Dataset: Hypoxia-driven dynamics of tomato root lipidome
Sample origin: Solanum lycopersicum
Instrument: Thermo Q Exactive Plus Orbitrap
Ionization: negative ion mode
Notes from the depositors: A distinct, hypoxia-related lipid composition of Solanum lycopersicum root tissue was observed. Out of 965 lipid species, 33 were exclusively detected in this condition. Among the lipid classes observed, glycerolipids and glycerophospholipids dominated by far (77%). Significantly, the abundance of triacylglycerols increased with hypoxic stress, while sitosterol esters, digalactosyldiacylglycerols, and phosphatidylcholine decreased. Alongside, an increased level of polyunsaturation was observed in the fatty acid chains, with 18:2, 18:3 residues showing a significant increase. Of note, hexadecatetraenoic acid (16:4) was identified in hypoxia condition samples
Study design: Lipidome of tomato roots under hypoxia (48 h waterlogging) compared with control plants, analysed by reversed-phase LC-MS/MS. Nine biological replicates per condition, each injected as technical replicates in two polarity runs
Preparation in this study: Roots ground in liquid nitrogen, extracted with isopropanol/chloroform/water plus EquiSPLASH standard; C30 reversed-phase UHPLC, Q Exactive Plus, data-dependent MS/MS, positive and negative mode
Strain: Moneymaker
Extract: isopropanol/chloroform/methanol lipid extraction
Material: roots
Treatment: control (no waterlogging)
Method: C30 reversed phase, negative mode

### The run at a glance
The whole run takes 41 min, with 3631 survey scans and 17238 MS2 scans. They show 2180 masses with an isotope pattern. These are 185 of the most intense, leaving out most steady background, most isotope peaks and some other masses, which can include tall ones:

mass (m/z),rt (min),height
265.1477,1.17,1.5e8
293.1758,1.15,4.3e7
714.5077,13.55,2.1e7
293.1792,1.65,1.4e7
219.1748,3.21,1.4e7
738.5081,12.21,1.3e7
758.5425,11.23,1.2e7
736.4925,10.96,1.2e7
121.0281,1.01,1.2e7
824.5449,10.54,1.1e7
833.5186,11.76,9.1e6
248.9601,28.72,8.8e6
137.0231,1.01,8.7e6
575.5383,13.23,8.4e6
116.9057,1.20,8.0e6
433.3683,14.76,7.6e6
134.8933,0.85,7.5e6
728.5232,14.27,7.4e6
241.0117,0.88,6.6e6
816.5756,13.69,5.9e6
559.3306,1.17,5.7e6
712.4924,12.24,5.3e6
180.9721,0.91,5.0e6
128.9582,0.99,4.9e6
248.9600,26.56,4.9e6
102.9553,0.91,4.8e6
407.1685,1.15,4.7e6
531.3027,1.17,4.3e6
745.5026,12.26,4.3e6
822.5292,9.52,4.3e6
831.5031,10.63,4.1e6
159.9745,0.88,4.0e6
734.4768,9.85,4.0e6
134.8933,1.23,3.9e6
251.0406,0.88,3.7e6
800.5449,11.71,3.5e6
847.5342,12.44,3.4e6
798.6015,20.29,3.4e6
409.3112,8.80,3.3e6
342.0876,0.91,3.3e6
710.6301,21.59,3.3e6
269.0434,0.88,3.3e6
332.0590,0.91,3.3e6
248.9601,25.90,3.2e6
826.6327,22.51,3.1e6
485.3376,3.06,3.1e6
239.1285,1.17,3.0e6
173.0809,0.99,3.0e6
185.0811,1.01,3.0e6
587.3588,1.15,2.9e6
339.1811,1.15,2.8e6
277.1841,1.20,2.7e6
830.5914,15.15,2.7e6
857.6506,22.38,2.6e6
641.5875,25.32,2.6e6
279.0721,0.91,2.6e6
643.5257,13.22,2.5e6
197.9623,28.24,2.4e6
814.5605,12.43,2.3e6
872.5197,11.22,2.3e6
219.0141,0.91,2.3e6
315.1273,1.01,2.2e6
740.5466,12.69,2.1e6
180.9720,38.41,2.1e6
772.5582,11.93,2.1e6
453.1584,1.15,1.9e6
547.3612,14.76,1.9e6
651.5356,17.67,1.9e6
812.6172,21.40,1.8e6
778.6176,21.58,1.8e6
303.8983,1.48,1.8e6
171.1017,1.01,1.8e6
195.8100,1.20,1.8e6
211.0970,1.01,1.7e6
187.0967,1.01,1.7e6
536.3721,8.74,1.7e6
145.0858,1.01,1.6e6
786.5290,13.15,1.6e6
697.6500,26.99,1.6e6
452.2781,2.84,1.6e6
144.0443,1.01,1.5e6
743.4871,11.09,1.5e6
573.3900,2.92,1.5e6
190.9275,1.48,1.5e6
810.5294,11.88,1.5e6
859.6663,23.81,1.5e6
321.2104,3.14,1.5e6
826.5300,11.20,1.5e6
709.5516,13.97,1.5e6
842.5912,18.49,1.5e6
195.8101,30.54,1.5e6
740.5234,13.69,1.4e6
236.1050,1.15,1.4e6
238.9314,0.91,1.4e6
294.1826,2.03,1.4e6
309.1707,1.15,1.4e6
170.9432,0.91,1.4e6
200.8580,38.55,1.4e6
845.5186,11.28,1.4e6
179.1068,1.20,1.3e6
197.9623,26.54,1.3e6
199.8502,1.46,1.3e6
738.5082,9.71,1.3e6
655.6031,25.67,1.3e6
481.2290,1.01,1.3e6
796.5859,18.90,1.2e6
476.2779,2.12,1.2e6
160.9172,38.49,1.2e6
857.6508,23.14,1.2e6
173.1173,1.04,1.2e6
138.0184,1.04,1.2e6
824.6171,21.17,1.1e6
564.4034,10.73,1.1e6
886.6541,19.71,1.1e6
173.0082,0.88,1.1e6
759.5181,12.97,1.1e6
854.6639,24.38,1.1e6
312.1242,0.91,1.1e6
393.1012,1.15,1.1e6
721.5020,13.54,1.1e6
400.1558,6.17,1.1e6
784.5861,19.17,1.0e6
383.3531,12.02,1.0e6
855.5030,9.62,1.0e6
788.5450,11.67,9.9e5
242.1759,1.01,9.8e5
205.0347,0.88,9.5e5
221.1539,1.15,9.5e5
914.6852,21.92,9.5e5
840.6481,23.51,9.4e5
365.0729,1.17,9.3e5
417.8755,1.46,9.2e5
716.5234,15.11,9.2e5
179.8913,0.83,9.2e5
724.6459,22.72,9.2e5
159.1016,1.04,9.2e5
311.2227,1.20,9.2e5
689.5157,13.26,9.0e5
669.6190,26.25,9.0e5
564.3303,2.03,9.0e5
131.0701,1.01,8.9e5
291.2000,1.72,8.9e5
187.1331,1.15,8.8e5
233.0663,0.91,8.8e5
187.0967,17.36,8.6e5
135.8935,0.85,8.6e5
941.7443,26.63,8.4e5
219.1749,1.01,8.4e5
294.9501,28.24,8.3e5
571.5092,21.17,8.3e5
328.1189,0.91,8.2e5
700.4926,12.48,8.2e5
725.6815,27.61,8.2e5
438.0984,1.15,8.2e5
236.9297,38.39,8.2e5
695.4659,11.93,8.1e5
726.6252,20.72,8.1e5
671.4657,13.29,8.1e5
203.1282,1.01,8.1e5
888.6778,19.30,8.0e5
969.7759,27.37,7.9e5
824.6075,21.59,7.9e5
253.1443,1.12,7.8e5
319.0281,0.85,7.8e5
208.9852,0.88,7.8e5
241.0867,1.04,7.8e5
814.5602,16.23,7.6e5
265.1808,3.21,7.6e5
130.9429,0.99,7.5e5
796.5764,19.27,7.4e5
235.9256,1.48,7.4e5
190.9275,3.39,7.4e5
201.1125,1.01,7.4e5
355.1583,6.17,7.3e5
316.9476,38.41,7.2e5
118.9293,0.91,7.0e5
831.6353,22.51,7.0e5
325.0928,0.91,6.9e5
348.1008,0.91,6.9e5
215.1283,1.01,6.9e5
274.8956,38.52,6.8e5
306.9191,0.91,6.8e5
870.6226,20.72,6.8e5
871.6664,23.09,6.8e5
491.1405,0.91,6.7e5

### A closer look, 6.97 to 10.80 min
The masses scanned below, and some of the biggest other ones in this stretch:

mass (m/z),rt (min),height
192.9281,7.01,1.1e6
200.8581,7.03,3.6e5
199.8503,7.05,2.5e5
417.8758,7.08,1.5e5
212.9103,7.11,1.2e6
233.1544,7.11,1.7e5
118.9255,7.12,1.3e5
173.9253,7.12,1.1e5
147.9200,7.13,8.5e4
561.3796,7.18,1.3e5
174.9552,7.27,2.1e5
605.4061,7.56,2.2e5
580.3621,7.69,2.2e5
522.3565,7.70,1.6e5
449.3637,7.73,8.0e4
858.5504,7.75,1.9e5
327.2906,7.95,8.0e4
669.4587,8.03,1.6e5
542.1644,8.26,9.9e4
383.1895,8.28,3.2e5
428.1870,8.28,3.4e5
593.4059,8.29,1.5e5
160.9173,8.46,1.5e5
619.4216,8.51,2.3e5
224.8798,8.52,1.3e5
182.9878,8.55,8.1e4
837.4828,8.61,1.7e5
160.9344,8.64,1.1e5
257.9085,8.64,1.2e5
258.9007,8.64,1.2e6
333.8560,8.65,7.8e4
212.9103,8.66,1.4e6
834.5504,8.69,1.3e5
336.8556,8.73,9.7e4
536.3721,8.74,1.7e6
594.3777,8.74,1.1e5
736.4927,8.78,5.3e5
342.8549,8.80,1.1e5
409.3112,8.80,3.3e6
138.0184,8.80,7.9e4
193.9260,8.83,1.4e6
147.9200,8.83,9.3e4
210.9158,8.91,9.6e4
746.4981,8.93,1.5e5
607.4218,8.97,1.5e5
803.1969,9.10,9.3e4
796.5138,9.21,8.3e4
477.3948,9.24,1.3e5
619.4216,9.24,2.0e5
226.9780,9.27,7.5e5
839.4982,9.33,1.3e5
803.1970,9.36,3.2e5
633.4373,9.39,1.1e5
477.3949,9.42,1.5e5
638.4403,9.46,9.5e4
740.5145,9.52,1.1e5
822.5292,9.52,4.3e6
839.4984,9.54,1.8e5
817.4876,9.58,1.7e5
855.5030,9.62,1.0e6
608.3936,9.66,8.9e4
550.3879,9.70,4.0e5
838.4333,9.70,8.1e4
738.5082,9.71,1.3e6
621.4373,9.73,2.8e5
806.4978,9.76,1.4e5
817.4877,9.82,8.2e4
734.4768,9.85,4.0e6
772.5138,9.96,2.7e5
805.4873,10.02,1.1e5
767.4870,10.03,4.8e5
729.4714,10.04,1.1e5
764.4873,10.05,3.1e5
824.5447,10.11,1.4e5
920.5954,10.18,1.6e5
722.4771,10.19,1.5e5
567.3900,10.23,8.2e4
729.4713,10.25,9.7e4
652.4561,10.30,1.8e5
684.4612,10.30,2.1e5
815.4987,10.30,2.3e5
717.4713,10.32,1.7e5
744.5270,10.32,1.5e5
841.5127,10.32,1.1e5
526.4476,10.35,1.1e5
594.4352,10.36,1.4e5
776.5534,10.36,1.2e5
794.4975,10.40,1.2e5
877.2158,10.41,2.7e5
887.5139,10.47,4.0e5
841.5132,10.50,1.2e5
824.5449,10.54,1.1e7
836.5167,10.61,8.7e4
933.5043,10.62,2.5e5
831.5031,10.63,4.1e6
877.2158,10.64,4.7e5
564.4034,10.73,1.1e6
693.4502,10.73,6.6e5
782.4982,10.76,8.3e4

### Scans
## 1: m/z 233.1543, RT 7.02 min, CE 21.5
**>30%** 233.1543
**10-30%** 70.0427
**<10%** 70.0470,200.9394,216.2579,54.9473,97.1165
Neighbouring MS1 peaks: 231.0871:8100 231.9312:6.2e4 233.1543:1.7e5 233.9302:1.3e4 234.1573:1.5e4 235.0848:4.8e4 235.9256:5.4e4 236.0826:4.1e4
Ion formula probably C15H21O2-.

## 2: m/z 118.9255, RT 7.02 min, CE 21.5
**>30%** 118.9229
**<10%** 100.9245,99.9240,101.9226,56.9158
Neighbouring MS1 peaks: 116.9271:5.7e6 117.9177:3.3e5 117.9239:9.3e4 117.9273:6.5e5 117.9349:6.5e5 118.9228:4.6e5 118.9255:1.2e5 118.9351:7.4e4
Reads as inorganic or metal-containing ion.

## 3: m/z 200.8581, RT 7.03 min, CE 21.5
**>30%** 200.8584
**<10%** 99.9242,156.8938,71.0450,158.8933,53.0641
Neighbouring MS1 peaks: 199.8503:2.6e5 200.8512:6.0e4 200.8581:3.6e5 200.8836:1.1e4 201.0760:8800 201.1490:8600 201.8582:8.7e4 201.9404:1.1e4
Reads as inorganic or metal-containing ion.

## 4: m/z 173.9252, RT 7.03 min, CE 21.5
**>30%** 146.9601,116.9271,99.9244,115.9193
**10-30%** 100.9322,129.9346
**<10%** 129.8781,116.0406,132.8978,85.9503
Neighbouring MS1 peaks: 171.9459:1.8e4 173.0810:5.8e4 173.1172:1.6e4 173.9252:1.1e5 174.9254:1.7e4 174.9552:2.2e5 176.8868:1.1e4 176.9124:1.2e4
Reads as inorganic or metal-containing ion.

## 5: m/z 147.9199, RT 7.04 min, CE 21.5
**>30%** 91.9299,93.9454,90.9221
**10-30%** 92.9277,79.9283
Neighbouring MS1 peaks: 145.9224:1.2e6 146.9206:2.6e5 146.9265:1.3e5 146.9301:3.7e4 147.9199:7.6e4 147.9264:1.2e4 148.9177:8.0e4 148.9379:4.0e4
Reads as inorganic or metal-containing ion.

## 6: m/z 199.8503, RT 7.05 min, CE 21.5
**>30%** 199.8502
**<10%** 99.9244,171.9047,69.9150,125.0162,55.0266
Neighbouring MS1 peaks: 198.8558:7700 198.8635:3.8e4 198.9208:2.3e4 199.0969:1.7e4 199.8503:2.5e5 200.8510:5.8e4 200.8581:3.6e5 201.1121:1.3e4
Reads as inorganic or metal-containing ion.

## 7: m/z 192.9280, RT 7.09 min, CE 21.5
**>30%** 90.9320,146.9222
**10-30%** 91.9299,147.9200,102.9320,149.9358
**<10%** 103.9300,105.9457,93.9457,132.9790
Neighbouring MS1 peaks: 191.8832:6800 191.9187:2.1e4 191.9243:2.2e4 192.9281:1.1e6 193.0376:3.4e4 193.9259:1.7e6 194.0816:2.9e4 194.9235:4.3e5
Reads as inorganic or metal-containing ion.

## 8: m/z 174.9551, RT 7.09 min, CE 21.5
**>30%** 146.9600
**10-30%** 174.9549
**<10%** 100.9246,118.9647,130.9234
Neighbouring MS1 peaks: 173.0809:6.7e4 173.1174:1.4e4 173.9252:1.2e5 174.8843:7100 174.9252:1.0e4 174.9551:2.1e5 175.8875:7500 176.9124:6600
Reads as inorganic or metal-containing ion. A better scan would help confirm this.

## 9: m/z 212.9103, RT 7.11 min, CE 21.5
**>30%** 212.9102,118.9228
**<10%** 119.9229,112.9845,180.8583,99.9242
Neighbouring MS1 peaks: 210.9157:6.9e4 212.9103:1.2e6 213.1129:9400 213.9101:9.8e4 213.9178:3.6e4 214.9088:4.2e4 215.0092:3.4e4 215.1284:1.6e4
Reads as inorganic or metal-containing ion.

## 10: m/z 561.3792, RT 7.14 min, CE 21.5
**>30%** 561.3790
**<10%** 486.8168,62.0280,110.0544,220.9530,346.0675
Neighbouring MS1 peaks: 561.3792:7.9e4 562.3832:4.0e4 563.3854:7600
Ion formula probably C33H53O7-. A better scan would help confirm this.

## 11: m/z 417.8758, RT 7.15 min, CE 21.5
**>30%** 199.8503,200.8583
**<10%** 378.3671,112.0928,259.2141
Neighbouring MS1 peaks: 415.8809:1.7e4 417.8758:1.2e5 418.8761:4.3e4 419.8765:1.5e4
Reads as inorganic or metal-containing ion.

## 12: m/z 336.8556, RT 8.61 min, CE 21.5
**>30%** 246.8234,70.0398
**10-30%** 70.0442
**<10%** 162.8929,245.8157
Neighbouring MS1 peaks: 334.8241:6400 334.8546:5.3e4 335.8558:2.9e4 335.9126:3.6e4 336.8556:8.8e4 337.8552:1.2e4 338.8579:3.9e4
Reads as inorganic or metal-containing ion.

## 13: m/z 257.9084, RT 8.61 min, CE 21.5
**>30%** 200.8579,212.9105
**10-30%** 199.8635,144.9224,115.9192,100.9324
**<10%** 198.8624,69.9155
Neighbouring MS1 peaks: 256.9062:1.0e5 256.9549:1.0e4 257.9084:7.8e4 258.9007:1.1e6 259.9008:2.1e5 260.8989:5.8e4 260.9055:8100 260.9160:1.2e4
Reads as inorganic or metal-containing ion.

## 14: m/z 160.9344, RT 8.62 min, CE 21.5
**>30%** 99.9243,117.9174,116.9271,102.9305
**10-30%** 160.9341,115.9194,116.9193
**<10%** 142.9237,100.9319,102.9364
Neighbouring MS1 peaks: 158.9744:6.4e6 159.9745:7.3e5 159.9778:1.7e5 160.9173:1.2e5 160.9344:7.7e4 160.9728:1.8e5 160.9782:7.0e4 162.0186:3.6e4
Reads as inorganic or metal-containing ion. The spectrum may be mixed.

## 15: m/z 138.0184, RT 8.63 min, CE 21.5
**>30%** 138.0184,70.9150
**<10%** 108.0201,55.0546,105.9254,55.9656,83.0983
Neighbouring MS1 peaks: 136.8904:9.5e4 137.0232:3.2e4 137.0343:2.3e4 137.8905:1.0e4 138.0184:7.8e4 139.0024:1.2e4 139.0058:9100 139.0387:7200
Reads as inorganic or metal-containing ion. A better scan would help confirm this.

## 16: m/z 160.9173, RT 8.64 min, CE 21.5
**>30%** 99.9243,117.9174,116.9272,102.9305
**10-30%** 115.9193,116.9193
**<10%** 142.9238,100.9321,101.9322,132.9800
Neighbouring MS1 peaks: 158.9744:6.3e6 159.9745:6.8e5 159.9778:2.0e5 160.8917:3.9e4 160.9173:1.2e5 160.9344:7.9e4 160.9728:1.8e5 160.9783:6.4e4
Reads as inorganic or metal-containing ion. The spectrum may be mixed.

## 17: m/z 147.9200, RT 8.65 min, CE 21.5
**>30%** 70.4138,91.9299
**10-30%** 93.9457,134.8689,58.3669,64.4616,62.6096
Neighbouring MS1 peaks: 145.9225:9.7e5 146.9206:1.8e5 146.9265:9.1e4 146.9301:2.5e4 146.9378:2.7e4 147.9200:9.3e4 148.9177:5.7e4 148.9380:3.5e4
Reads as inorganic or metal-containing ion. A better scan would help confirm this.

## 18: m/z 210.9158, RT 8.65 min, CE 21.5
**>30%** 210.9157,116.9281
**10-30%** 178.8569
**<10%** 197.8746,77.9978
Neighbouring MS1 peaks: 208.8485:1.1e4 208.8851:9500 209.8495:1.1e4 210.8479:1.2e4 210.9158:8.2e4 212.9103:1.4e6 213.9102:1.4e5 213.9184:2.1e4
Reads as inorganic or metal-containing ion.

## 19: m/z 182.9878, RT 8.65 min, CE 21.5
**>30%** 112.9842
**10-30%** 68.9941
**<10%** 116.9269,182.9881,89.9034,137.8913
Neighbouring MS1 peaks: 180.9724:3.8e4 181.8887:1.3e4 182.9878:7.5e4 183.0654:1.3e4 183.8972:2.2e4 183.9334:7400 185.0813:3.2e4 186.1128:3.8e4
Reads as inorganic or metal-containing ion.

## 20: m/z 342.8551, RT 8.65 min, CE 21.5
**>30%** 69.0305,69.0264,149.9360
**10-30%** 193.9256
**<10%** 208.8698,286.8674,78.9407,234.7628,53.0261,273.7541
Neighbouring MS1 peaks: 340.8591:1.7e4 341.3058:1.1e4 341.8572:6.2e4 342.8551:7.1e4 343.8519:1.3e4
Reads as inorganic or metal-containing ion. A better scan would help confirm this.

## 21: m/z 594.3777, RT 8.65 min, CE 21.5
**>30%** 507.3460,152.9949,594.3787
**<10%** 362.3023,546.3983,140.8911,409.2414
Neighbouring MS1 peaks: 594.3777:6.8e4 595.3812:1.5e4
Probably PS O-23:0, C29H58NO9P, as [M-H]-.
Assigned peaks:
  m/z 152.9949 C3H6O5P-
  m/z 507.3460 C26H52O7P- loss of C3H5NO2
  m/z 594.3787 precursor

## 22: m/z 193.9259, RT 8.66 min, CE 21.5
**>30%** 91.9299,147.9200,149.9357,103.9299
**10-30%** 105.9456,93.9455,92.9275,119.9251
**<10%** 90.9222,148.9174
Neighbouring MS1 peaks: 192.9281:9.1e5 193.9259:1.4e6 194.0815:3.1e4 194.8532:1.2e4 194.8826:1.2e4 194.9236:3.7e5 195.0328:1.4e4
Reads as inorganic or metal-containing ion.

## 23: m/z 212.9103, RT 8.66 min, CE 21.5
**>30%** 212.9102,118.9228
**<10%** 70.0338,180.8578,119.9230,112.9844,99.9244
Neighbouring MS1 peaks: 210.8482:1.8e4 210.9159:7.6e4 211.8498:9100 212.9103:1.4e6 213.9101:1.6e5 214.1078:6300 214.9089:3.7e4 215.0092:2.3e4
Reads as inorganic or metal-containing ion.

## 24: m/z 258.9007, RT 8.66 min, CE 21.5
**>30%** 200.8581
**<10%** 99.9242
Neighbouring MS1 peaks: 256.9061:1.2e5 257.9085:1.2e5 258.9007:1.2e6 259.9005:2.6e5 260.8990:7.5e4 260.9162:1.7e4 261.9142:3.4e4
Reads as inorganic or metal-containing ion. A better scan would help confirm this.

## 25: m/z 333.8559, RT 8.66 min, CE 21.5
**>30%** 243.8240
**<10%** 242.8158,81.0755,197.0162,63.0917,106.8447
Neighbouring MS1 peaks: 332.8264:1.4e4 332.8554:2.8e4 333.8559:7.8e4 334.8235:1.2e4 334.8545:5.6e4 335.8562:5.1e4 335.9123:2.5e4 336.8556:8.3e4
Reads as inorganic or metal-containing ion.

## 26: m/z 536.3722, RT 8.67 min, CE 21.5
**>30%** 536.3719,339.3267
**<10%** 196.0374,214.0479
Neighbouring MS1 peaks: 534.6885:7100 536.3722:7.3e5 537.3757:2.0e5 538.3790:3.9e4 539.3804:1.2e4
Tentatively the lipid LPE 22:0 (C27H56NO7P, [M-H]-).
Assigned peaks:
  m/z 196.0374 C5H11NO5P-
  m/z 339.3267 C22H43O2-
  m/z 536.3719 precursor

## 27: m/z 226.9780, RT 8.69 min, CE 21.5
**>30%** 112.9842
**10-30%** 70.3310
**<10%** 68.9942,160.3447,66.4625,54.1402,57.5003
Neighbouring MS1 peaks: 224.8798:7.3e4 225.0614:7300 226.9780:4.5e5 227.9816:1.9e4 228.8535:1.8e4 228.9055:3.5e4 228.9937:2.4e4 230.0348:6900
Reads as inorganic or metal-containing ion. A better scan would help confirm this.

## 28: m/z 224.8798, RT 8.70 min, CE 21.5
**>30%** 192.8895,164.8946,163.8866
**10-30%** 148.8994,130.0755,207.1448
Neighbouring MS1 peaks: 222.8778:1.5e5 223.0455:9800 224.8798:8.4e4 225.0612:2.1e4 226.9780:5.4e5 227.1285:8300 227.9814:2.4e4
Reads as inorganic or metal-containing ion.

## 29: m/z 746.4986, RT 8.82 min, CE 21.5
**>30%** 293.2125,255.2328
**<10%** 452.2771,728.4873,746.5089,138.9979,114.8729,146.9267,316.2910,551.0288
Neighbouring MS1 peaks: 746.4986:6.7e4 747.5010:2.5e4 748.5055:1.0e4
Lipid PE 34:2;O2 (C39H74NO10P, [M-H]-); chains and positions are not fixed.
Assigned peaks:
  m/z 255.2328 C16H31O2-
  m/z 293.2125 C18H29O3-
  m/z 452.2771 C21H43NO7P-
  m/z 728.4873 C39H71NO9P- loss of H2O

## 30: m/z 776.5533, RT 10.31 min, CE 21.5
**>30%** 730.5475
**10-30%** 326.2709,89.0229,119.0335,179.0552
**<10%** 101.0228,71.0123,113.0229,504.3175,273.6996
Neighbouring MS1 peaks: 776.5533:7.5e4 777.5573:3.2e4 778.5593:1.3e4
Composition C41H78NO12-; not identified further.
Assigned peaks:
  m/z 179.0552 C6H11O6-
  m/z 504.3175 C25H46NO9-
  m/z 730.5475 C40H76NO10- loss of CH2O2

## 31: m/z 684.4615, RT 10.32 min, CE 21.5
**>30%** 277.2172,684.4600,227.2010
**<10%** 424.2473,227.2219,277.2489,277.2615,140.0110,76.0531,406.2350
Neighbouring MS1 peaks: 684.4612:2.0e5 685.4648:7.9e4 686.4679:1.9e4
[M-H]- of PE 14:0_18:3, C37H68NO8P (rule-based lipid annotation).
Assigned peaks:
  m/z 227.2010 C14H27O2-
  m/z 277.2172 C18H29O2-
  m/z 424.2473 C19H39NO7P-
  m/z 684.4600 precursor

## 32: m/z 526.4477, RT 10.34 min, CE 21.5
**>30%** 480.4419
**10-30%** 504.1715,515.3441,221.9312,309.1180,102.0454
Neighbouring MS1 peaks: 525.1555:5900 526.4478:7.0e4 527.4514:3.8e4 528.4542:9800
Composition C31H60NO5-; not identified further.
Assigned peaks:
  m/z 480.4419 C30H58NO3- loss of CH2O2

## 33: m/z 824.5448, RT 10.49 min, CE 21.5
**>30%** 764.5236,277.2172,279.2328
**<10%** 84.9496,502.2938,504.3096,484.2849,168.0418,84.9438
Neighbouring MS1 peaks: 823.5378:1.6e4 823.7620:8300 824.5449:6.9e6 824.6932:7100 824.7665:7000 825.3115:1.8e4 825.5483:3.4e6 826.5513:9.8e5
Lipid: PC 18:2_18:3 (C44H78NO8P, [M+HCOO]-).
Assigned peaks:
  m/z 277.2172 C18H29O2-
  m/z 279.2328 C18H31O2-
  m/z 502.2938 C25H45NO7P-
  m/z 504.3096 C25H47NO7P-
  m/z 764.5236 C43H75NO8P- loss of C2H4O2

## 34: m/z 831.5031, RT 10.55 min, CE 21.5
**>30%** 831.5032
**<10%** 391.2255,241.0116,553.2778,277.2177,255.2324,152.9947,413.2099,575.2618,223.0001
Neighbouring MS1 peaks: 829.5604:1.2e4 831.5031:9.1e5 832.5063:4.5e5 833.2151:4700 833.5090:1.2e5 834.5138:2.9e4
phosphatidylinositol; PI 16:0_18:3; C43H77O13P; [M-H]-.
Assigned peaks:
  m/z 152.9947 C3H6O5P-
  m/z 223.0001 C6H8O7P-
  m/z 241.0116 C6H10O8P-
  m/z 255.2324 C16H31O2-
  m/z 277.2177 C18H29O2-
  m/z 391.2255 C19H36O6P-
  m/z 413.2099 C21H34O6P-
  m/z 553.2778 C25H46O11P-
  m/z 575.2618 C27H44O11P-
  m/z 831.5032 precursor

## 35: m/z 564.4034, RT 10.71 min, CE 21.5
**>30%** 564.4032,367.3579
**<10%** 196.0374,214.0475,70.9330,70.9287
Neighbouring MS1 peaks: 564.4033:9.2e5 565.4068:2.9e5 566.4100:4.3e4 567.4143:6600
LPE 24:0, C29H60NO7P, [M-H]-; lysophosphatidylethanolamine by its class-specific fragments.
Assigned peaks:
  m/z 196.0374 C5H11NO5P-
  m/z 367.3579 C24H47O2-
  m/z 564.4032 precursor

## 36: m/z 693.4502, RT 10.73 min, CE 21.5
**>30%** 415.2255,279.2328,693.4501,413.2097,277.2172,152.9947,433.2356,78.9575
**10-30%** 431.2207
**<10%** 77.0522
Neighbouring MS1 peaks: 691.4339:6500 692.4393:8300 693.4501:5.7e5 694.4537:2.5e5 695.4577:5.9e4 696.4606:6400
PA 18:2_18:3, C39H67O8P, [M-H]-; phosphatidic acid by its class-specific fragments.
Assigned peaks:
  m/z 152.9947 C3H6O5P-
  m/z 277.2172 C18H29O2-
  m/z 279.2328 C18H31O2-
  m/z 413.2097 C21H34O6P-
  m/z 415.2255 C21H36O6P-
  m/z 431.2207 C21H36O7P-
  m/z 433.2356 C21H38O7P-
  m/z 693.4501 precursor

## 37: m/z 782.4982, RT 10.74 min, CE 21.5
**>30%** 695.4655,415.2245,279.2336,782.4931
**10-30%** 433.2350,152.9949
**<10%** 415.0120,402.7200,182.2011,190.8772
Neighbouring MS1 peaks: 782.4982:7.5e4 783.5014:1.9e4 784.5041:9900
Level 3: PS 18:2_18:2 | C42H74NO10P | [M-H]-. Double-bond positions are not determined.
Assigned peaks:
  m/z 152.9949 C3H6O5P-
  m/z 279.2336 C18H31O2-
  m/z 415.2245 C21H36O6P-
  m/z 433.2350 C21H38O7P-
  m/z 695.4655 C39H68O8P- loss of C3H5NO2
  m/z 782.4931 precursor

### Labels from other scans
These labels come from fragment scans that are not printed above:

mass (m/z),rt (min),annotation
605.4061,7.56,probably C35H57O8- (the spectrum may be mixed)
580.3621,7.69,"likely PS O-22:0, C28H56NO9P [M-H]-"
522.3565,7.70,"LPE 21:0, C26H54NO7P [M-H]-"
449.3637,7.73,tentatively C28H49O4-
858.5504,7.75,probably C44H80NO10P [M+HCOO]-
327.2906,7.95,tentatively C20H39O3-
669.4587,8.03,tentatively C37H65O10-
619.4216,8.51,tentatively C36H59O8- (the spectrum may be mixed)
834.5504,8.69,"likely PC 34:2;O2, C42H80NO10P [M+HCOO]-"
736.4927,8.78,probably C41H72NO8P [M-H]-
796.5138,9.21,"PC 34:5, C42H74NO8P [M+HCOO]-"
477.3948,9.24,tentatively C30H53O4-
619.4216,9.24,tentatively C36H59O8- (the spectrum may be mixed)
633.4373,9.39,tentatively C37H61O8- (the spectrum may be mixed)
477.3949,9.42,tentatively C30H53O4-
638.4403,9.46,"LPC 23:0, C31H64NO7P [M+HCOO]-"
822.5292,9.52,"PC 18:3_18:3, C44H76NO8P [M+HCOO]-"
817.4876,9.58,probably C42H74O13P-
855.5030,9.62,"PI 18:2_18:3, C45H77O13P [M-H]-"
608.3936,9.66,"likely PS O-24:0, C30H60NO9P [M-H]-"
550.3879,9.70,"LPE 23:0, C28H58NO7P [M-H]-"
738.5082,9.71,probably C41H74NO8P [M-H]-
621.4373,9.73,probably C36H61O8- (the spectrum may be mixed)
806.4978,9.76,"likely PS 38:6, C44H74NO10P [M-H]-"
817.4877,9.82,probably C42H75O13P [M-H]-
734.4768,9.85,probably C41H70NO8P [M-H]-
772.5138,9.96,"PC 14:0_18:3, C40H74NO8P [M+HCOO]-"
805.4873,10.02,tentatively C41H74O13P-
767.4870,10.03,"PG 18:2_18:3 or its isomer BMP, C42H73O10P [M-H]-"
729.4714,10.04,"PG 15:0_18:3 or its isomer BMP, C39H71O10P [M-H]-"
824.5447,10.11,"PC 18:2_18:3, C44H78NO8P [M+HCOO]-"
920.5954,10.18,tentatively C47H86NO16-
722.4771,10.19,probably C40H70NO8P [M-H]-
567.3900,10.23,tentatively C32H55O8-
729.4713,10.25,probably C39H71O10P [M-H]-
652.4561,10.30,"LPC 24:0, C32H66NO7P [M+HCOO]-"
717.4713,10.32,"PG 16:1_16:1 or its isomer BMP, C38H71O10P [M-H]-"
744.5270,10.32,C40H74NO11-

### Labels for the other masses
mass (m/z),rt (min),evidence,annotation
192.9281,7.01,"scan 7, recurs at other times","probably an inorganic or metal-containing ion (perhaps background, or a peak's tail)"
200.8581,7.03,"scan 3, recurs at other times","probably an inorganic or metal-containing ion (perhaps background, or a peak's tail)"
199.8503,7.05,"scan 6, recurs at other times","probably an inorganic or metal-containing ion (perhaps background, or a peak's tail)"
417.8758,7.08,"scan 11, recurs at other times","probably an inorganic or metal-containing ion (perhaps background, or a peak's tail)"
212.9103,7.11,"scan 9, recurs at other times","probably an inorganic or metal-containing ion (perhaps background, or a peak's tail)"
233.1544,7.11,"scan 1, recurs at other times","tentatively C15H21O2- (perhaps background, or a peak's tail)"
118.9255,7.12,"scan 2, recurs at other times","probably an inorganic or metal-containing ion (perhaps background, or a peak's tail)"
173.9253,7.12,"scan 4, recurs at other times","probably an inorganic or metal-containing ion (perhaps background, or a peak's tail)"
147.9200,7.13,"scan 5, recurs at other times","probably an inorganic or metal-containing ion (perhaps background, or a peak's tail)"
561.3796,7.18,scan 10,tentatively C33H53O7-
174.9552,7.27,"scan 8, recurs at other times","probably an inorganic or metal-containing ion (perhaps background, or a peak's tail)"
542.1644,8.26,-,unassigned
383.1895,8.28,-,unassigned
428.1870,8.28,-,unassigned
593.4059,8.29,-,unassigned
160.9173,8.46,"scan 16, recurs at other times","probably an inorganic or metal-containing ion (perhaps background, or a peak's tail)"
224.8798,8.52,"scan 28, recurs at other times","probably an inorganic or metal-containing ion (perhaps background, or a peak's tail)"
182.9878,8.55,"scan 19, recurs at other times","probably an inorganic or metal-containing ion (perhaps background, or a peak's tail)"
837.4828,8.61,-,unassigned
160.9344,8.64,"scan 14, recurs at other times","probably an inorganic or metal-containing ion (perhaps background, or a peak's tail)"
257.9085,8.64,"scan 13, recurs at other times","probably an inorganic or metal-containing ion (perhaps background, or a peak's tail)"
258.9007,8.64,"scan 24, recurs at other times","probably an inorganic or metal-containing ion (perhaps background, or a peak's tail)"
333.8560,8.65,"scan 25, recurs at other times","probably an inorganic or metal-containing ion (perhaps background, or a peak's tail)"
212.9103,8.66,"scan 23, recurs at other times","probably an inorganic or metal-containing ion (perhaps background, or a peak's tail)"
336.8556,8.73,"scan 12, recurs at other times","probably an inorganic or metal-containing ion (perhaps background, or a peak's tail)"
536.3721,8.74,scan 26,"tentatively LPE 22:0, C27H56NO7P [M-H]-"
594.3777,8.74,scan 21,"likely PS O-23:0, C29H58NO9P [M-H]-"
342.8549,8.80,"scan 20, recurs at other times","probably an inorganic or metal-containing ion (perhaps background, or a peak's tail)"
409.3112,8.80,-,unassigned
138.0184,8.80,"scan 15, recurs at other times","probably an inorganic or metal-containing ion (perhaps background, or a peak's tail)"
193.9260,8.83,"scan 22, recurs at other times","probably an inorganic or metal-containing ion (perhaps background, or a peak's tail)"
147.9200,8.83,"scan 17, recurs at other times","probably an inorganic or metal-containing ion (perhaps background, or a peak's tail)"
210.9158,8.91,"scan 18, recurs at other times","probably an inorganic or metal-containing ion (perhaps background, or a peak's tail)"
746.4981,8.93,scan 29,"PE 34:2;O2, C39H74NO10P [M-H]-"
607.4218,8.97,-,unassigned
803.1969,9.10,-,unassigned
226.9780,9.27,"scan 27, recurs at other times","probably an inorganic or metal-containing ion (perhaps background, or a peak's tail)"
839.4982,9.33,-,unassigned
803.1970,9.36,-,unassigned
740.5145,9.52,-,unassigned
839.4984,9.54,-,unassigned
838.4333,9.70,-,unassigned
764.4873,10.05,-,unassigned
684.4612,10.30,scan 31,"PE 14:0_18:3, C37H68NO8P [M-H]-"
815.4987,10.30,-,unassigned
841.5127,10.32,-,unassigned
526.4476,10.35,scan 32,C31H60NO5-
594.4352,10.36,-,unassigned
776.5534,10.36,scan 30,C41H78NO12-
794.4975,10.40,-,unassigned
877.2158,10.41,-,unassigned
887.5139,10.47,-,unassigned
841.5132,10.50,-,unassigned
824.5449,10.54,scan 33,"PC 18:2_18:3, C44H78NO8P [M+HCOO]-"
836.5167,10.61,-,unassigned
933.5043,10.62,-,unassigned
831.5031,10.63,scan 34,"PI 16:0_18:3, C43H77O13P [M-H]-"
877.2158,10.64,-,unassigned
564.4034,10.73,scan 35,"LPE 24:0, C29H60NO7P [M-H]-"
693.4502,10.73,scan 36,"PA 18:2_18:3, C39H67O8P [M-H]-"
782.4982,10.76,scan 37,"PS 18:2_18:2, C42H74NO10P [M-H]-"